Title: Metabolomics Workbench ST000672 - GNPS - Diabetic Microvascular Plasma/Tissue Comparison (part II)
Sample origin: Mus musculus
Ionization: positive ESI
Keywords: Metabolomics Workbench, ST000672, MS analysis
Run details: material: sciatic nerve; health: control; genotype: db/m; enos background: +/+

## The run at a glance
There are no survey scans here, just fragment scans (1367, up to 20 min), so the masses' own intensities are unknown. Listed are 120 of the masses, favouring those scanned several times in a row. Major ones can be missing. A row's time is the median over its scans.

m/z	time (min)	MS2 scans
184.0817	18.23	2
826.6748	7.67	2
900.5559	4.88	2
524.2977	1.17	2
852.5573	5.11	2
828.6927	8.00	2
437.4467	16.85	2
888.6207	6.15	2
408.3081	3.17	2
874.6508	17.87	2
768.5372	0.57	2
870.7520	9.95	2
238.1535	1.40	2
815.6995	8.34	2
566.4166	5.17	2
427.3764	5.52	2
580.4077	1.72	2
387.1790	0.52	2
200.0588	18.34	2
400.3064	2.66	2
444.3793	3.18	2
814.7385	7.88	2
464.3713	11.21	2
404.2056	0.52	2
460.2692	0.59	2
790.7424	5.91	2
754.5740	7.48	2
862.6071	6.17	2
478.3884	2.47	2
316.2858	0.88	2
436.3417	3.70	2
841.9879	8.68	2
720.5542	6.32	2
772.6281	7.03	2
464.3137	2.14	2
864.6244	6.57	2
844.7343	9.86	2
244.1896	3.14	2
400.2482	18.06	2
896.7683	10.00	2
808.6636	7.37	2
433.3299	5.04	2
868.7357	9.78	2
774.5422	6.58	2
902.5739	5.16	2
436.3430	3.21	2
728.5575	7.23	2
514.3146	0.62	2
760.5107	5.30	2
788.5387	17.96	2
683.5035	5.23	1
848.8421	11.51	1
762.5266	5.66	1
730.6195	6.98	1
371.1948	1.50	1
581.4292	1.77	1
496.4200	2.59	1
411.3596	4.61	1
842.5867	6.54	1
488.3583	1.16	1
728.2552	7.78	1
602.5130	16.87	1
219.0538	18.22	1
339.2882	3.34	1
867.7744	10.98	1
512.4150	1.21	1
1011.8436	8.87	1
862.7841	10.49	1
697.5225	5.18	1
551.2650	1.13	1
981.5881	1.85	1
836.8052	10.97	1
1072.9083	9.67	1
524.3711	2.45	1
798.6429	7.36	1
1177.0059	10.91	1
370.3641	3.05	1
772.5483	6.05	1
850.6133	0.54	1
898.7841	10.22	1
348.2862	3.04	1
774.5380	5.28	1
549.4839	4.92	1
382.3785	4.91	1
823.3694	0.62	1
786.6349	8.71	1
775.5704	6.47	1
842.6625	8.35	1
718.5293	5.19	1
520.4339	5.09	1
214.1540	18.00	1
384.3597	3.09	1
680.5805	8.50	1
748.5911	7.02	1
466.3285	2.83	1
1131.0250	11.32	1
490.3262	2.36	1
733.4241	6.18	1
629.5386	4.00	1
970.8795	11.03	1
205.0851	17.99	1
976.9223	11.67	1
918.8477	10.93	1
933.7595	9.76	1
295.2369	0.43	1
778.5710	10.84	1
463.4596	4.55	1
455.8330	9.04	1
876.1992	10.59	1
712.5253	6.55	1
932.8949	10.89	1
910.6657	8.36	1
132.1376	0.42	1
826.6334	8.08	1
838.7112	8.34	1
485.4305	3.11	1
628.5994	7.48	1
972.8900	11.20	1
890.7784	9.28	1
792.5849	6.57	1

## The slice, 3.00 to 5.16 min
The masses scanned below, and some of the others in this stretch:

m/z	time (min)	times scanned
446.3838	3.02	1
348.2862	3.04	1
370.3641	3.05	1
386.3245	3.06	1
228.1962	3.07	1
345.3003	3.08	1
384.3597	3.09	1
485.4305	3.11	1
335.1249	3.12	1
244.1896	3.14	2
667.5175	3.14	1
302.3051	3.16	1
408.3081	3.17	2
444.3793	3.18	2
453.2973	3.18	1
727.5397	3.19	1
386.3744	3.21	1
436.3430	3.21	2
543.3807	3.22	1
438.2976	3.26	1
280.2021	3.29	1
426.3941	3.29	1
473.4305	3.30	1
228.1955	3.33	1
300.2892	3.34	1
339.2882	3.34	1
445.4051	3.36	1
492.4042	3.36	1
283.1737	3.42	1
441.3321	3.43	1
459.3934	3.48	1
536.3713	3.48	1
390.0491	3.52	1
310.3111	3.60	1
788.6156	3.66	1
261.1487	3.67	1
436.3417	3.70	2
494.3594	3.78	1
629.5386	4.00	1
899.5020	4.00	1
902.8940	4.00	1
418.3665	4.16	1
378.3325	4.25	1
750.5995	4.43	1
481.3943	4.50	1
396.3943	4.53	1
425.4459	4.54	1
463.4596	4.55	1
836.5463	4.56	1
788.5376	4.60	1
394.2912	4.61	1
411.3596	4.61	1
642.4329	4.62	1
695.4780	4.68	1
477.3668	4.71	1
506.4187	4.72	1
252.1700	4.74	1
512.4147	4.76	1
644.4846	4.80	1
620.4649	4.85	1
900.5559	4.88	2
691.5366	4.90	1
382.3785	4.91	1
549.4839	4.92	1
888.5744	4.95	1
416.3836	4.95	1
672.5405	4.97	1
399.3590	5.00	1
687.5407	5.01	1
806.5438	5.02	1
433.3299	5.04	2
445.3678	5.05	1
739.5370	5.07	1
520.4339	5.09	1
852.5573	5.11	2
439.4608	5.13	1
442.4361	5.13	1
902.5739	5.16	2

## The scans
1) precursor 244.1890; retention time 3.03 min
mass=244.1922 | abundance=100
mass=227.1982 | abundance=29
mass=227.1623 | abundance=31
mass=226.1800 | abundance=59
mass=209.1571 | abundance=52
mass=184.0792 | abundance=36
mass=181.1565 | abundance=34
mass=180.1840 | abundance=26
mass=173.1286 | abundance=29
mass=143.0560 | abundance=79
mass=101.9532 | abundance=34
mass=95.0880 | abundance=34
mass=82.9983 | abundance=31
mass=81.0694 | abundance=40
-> Ion formula C13H26NO3+; adduct and structure open. A better scan would help confirm this. Much of the strong signal is not assigned to this ion.

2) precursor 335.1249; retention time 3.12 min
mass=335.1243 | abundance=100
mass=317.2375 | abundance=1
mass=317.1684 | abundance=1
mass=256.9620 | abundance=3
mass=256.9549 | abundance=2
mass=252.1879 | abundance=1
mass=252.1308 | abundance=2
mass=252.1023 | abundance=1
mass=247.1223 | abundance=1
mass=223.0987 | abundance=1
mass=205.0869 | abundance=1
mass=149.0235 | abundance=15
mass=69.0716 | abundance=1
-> Likely Benzyl butyl phthalate, CCCCOC(=O)c1ccccc1C(=O)OCc1ccccc1 or a close isomer (C19H20O4, [M+Na]+). Confidence 0.84. Likely class: Benzene and substituted derivatives. This ion alone may not settle the call.
Fragment ions: 149.0235 C8H5O3+ | 335.1243 precursor

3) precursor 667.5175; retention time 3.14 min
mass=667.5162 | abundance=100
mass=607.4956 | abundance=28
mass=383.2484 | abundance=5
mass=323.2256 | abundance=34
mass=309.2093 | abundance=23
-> Neutral losses: C2H4O2 to 607.4956. Ranked ion formulas (unconfirmed): C36H77O6P2+ 0.24. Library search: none.

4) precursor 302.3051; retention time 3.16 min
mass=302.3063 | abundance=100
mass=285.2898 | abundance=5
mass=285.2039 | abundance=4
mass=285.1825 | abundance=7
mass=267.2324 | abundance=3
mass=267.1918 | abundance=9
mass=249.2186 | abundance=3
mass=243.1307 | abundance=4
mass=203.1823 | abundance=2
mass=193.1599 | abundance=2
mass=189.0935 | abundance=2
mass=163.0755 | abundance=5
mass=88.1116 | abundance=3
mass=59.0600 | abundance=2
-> Tentative composition C18H40NO2+.

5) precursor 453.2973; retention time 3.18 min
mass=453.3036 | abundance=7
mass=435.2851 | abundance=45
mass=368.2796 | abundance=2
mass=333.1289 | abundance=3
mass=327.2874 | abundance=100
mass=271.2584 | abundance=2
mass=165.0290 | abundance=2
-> Ion C22H46O7P+, likely [M+H]+ of C22H45O7P; structure open. Confidence 0.84. Likely class: Glycerophospholipids.
Candidates for C22H45O7P [M+H]+, with the chance of each: 15% CCCCCCCCCCCCCCCCC(=O)OCC(O)COP(=O)(OC)OC (in silico) | 85% other
Fragment ions: 327.2874 C20H39O3+ | 435.2851 C22H44O6P+

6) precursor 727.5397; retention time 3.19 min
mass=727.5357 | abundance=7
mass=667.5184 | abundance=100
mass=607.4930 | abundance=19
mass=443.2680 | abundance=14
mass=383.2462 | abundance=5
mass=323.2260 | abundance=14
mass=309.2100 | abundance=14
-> Neutral losses: C2H4O2 to 667.5184. Ranked ion formulas (unconfirmed): C38H81O8P2+ 0.15. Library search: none.

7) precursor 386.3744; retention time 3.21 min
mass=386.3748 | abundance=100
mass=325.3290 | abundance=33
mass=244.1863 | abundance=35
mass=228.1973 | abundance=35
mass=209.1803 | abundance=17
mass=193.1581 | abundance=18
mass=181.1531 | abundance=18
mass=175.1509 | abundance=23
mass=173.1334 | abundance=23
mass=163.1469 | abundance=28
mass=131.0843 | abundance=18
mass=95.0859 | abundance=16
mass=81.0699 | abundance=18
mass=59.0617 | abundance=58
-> By mass alone: 173.1334 C13H17+, 95.0859 C7H11+, 81.0699 C6H9+. Formula: undetermined. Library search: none.

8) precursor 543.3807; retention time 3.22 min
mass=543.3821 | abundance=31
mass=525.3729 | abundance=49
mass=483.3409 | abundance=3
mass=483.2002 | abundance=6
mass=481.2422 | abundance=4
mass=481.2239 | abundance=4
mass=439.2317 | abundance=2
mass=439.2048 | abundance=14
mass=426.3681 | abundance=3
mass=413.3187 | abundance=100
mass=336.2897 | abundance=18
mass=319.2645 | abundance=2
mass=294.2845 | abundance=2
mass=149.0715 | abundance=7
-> Ion C29H55N2O5S+, likely [M+H]+ of C29H54N2O5S; structure open. Confidence 0.92.
Candidates for C29H54N2O5S [M+H]+, with the chance of each: 17% CCCCCCCCC=CCCCCCCCC(=O)SCCNC(=O)CCNC(=O)C(O)C(C)(C)CO (in silico) | 83% other
Fragment ions: 149.0715 C8H9N2O+ | 336.2897 C21H38NO2+ | 413.3187 C23H45N2O2S+ | 525.3729 C29H53N2O4S+ | 543.3821 precursor

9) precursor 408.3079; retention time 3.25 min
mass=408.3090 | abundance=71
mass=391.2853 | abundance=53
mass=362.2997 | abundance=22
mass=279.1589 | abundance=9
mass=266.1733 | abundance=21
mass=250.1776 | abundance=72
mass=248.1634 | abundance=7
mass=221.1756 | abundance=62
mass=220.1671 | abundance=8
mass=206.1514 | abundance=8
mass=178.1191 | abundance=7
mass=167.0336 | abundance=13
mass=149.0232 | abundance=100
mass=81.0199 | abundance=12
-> Tentative composition C24H42NO4+. A better scan would help confirm this. Confidence 0.85.
Fragment ions: 149.0232 C8H5O3+ | 167.0336 C8H7O4+ | 221.1756 C11H25O4+ | 248.1634 C15H22NO2+ | 266.1733 C15H24NO3+ | 279.1589 C16H23O4+ | 391.2853 C24H39O4+ | 408.3090 precursor

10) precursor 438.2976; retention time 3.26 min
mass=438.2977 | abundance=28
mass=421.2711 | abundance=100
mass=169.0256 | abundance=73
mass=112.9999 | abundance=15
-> Neutral losses: NH3 to 421.2711. Ranked ion formulas (unconfirmed): C21H45NO6P+ 0.68; C26H41NNaO3+ 0.20. Assuming C21H45NO6P+: peaks explained: 421.2711 C21H42O6P+, 169.0256 C4H10O5P+, 112.9999 CH6O4P+. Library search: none.

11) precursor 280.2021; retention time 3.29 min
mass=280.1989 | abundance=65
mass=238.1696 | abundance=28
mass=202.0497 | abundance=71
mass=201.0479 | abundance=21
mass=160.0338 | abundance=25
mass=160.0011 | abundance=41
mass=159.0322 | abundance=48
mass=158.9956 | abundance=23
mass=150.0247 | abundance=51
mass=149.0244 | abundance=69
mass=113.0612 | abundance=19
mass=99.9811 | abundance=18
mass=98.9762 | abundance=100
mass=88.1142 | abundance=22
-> Formula: undetermined. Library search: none.

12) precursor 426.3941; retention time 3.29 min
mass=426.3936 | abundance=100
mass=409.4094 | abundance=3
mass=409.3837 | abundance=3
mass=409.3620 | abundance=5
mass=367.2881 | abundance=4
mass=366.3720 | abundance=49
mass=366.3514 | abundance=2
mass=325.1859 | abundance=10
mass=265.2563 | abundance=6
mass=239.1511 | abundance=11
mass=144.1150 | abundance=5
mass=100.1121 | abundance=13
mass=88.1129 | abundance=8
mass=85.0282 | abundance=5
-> Tentative composition C26H52NO3+. Confidence 0.74.
Fragment ions: 85.0282 C4H5O2+ | 88.1129 C5H14N+ | 100.1121 C6H14N+ | 366.3720 C24H48NO+ | 426.3936 precursor

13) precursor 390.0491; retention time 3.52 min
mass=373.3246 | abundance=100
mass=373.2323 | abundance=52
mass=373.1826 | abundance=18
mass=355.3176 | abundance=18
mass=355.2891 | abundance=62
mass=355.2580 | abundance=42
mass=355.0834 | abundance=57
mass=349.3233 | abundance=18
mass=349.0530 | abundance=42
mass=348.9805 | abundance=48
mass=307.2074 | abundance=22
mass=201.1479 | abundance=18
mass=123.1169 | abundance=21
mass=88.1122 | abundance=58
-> By mass alone: 123.1169 C9H15+, 88.1122 C5H14N+. Formula: undetermined. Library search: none.

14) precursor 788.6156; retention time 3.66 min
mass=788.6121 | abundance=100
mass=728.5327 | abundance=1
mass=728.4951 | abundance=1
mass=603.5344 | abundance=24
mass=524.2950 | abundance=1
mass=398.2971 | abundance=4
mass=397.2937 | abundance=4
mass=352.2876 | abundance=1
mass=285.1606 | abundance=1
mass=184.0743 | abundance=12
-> Ion C44H87NO8P+, likely [M+H]+ of C44H86NO8P; structure open. Confidence 0.72.
Fragment ions: 397.2937 C23H41O5+ | 603.5344 C39H71O4+ | 788.6121 precursor

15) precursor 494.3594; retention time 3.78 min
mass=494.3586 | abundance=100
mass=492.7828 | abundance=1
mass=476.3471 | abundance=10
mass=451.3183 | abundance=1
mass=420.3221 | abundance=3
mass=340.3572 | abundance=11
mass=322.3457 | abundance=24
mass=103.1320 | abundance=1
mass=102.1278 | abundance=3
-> Lipid LPE O-20:1 (C25H52NO6P, [M+H]+); chains and positions are not fixed. Confidence 0.90.
Fragment ions: 102.1278 C6H16N+ | 322.3457 C22H44N+ | 340.3572 C22H46NO+ | 420.3221 C22H47NO4P+ | 451.3183 C23H48O6P+ | 476.3471 C25H51NO5P+ | 494.3586 precursor

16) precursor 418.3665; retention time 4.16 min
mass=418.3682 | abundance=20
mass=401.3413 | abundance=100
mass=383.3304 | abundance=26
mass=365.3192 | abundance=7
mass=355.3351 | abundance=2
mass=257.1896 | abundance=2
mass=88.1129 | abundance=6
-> Ion formula C27H48NO2+; adduct and structure open. Confidence 1.00. Likely class: Steroids and steroid derivatives.
Fragment ions: 365.3192 C27H41+ | 383.3304 C27H43O+ | 401.3413 C27H45O2+ | 418.3682 precursor

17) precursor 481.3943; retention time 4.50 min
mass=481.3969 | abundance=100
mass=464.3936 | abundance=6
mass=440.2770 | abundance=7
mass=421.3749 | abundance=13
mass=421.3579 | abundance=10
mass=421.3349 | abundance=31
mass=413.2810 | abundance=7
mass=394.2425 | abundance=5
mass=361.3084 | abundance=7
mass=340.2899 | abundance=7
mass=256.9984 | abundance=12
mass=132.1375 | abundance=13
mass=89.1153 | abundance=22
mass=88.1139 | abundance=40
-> Neutral losses: C2H4O2 to 421.3749. By mass alone: 132.1375 C7H18NO+. Formula: undetermined. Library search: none.

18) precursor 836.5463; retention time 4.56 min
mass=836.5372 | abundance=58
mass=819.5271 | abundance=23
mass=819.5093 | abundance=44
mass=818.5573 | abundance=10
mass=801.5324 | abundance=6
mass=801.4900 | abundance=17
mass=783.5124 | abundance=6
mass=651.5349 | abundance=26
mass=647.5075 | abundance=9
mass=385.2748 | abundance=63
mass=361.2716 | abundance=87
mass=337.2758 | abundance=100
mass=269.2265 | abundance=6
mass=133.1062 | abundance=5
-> Ion formula C46H79NO10P+; adduct and structure open. Confidence 0.99. Likely class: Glycerophospholipids.
Fragment ions: 269.2265 C20H29+ | 361.2716 C23H37O3+ | 385.2748 C25H37O3+ | 783.5124 C43H76O10P+ | 836.5372 precursor

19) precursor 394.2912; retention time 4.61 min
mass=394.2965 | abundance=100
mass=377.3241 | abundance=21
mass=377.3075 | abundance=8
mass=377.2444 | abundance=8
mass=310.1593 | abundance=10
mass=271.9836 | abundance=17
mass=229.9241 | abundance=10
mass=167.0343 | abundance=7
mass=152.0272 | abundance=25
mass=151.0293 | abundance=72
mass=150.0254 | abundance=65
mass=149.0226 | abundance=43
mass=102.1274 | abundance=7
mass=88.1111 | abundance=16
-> By mass alone: 102.1274 C6H16N+, 88.1111 C5H14N+. Formula: undetermined. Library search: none.

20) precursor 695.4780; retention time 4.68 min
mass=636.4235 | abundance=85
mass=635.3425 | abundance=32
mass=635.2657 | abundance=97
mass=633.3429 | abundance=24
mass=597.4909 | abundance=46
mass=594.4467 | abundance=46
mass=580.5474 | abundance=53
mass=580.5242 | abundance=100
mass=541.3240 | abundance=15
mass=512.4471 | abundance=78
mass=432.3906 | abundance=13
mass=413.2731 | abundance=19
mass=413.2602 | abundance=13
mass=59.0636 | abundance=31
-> Tentative composition C45H63N2O4+. This ion alone may not settle the call.

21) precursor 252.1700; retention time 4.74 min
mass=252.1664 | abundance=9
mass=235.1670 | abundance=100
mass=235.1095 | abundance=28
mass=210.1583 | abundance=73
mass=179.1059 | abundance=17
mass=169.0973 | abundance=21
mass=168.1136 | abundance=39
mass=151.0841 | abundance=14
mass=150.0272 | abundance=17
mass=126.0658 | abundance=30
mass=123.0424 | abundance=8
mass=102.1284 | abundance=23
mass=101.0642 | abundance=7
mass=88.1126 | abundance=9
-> By mass alone: 102.1284 C6H16N+, 88.1126 C5H14N+. Formula: undetermined. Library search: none.

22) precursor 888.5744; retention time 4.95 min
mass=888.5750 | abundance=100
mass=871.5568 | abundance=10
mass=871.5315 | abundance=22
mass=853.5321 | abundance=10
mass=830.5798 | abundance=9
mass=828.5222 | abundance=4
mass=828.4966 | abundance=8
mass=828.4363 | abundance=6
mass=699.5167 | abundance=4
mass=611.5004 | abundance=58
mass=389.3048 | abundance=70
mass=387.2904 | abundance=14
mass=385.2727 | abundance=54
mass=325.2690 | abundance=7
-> Tentative composition C50H83NO10P+.
Fragment ions: 387.2904 C25H39O3+ | 389.3048 C25H41O3+ | 828.4966 C47H73O10P+• | 853.5321 C50H78O9P+ | 888.5750 precursor

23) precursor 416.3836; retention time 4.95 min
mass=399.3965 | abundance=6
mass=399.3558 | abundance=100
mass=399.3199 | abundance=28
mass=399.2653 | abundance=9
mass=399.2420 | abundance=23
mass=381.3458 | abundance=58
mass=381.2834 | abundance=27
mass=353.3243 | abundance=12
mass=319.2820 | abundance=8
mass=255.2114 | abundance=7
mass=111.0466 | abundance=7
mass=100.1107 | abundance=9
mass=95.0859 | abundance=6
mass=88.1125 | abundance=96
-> Neutral losses: NH3 to 399.3558, H2O + NH3 to 381.3458. Ranked ion formulas (unconfirmed): C23H50N3O3+ 0.88. If right, neutral C23H49N3O3, [M+H]+. Assuming C23H50N3O3+: fragments: 399.3558 C23H47N2O3+, 381.3458 C23H45N2O2+, 95.0859 C7H11+, 88.1125 C5H14N+. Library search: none.

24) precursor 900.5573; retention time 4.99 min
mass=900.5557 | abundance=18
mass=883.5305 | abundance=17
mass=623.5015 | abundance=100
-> Ion C47H83NO13P+, likely [M+NH4]+ of C47H79O13P; structure open. Confidence 0.90. Likely class: Glycerophospholipids.
Fragment ions: 883.5305 C47H80O13P+ | 900.5557 precursor

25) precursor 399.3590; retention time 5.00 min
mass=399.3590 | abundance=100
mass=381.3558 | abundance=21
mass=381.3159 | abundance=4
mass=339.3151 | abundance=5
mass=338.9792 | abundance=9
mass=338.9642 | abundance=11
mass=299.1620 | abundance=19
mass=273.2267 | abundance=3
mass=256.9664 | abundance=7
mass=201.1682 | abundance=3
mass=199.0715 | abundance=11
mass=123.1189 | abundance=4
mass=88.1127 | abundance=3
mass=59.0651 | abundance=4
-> Tentative composition C23H47N2O3+. A better scan would help confirm this.

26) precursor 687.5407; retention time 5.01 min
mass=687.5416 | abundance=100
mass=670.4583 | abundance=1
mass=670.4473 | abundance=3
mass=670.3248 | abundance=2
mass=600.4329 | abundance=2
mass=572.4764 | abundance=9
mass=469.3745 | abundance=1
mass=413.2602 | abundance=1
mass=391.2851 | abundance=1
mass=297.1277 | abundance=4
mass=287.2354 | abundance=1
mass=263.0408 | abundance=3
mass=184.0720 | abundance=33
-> Lipid: SM 33:2;O2 (C38H75N2O6P, [M+H]+). Only the total of carbons and double bonds is known.
Fragment ions: 184.0720 C5H15NO4P+ | 572.4764 C33H67NO4P+ | 687.5416 precursor

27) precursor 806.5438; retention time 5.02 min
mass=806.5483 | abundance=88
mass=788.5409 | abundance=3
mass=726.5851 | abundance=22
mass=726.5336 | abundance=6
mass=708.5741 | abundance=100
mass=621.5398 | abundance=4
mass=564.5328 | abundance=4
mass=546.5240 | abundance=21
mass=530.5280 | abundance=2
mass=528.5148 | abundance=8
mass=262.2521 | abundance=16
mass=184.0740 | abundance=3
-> Tentatively the lipid SHexCer 36:2;O2 (C42H79NO11S, [M+H]+). Confidence 0.53.
Fragment ions: 262.2521 C18H32N+ | 546.5240 C36H68NO2+ | 708.5741 C42H78NO7+ | 726.5336 C41H76NO7S+ | 726.5851 C42H80NO8+ | 806.5483 precursor

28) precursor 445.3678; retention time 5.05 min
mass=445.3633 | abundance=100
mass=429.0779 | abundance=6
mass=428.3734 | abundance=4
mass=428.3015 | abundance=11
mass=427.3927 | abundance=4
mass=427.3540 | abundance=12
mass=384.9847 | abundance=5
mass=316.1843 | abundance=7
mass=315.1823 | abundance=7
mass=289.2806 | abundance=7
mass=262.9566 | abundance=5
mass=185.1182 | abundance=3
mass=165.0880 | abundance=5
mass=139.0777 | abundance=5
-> Formula: undetermined. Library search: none.

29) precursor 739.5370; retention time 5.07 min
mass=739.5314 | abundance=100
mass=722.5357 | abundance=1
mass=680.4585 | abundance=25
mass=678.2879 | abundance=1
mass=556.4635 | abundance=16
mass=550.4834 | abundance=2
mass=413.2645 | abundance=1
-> Ion C39H77N2NaO7P+, likely [M+Na]+ of C39H77N2O7P; structure open. Confidence 0.98. Likely class: Sphingolipids.
Fragment ions: 680.4585 C36H68NNaO7P+ | 739.5314 precursor

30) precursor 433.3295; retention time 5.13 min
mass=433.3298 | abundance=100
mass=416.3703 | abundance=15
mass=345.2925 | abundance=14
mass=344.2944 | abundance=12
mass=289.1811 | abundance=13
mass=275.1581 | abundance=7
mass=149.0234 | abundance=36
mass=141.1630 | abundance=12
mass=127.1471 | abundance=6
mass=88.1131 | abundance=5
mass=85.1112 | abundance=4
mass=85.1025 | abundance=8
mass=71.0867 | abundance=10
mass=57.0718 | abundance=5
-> Ion formula C27H45O4+; adduct and structure open. A better scan would help confirm this.

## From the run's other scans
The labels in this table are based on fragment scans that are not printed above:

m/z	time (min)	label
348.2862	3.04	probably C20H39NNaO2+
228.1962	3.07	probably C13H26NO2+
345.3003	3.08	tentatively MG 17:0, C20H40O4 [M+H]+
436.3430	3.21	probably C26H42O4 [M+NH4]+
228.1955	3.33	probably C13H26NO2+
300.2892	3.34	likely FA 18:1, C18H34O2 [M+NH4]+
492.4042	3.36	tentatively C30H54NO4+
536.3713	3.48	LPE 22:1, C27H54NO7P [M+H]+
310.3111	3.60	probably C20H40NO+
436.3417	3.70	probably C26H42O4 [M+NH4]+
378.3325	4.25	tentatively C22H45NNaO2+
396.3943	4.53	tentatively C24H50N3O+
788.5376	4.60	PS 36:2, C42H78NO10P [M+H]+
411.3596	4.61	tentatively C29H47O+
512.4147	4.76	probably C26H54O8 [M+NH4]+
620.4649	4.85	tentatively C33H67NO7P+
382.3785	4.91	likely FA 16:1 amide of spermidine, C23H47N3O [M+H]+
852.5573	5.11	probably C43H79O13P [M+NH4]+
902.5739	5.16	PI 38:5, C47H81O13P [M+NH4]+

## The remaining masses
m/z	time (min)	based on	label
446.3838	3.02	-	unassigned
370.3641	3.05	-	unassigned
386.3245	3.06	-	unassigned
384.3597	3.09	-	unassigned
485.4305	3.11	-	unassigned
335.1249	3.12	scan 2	likely Benzyl butyl phthalate or an isomer, C19H20O4 [M+Na]+, usually a lab contaminant
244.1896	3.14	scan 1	probably C13H26NO3+ (the spectrum may be mixed)
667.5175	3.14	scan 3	unassigned
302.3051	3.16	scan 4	tentatively C18H40NO2+
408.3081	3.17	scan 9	tentatively C24H42NO4+
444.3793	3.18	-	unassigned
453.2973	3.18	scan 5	probably C22H45O7P [M+H]+
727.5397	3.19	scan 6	unassigned
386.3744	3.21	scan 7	unassigned
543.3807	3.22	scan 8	probably C29H54N2O5S [M+H]+
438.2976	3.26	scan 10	unassigned
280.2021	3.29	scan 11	unassigned
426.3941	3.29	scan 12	tentatively C26H52NO3+
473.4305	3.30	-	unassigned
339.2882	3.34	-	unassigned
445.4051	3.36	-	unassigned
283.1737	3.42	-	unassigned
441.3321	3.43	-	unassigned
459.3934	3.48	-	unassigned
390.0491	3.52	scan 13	unassigned
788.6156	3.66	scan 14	probably C44H86NO8P [M+H]+
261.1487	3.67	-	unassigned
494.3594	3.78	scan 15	LPE O-20:1, C25H52NO6P [M+H]+
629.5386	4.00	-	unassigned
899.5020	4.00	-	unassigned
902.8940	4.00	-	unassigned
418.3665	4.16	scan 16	C27H48NO2+
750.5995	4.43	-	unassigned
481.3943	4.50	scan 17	unassigned
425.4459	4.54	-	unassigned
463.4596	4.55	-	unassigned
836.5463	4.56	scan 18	C46H79NO10P+
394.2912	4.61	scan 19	unassigned
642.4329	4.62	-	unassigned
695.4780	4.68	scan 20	tentatively C45H63N2O4+
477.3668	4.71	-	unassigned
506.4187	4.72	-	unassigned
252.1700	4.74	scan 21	unassigned
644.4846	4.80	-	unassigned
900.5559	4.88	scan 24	probably C47H79O13P [M+NH4]+
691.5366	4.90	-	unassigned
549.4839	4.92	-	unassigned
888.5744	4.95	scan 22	tentatively C50H83NO10P+
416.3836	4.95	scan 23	unassigned
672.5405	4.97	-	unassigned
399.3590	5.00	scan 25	tentatively C23H47N2O3+
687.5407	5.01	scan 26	SM 33:2;O2, C38H75N2O6P [M+H]+
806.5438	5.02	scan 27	tentatively SHexCer 36:2;O2, C42H79NO11S [M+H]+
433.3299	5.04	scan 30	probably C27H45O4+
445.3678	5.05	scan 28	unassigned
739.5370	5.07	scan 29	probably C39H77N2O7P [M+Na]+
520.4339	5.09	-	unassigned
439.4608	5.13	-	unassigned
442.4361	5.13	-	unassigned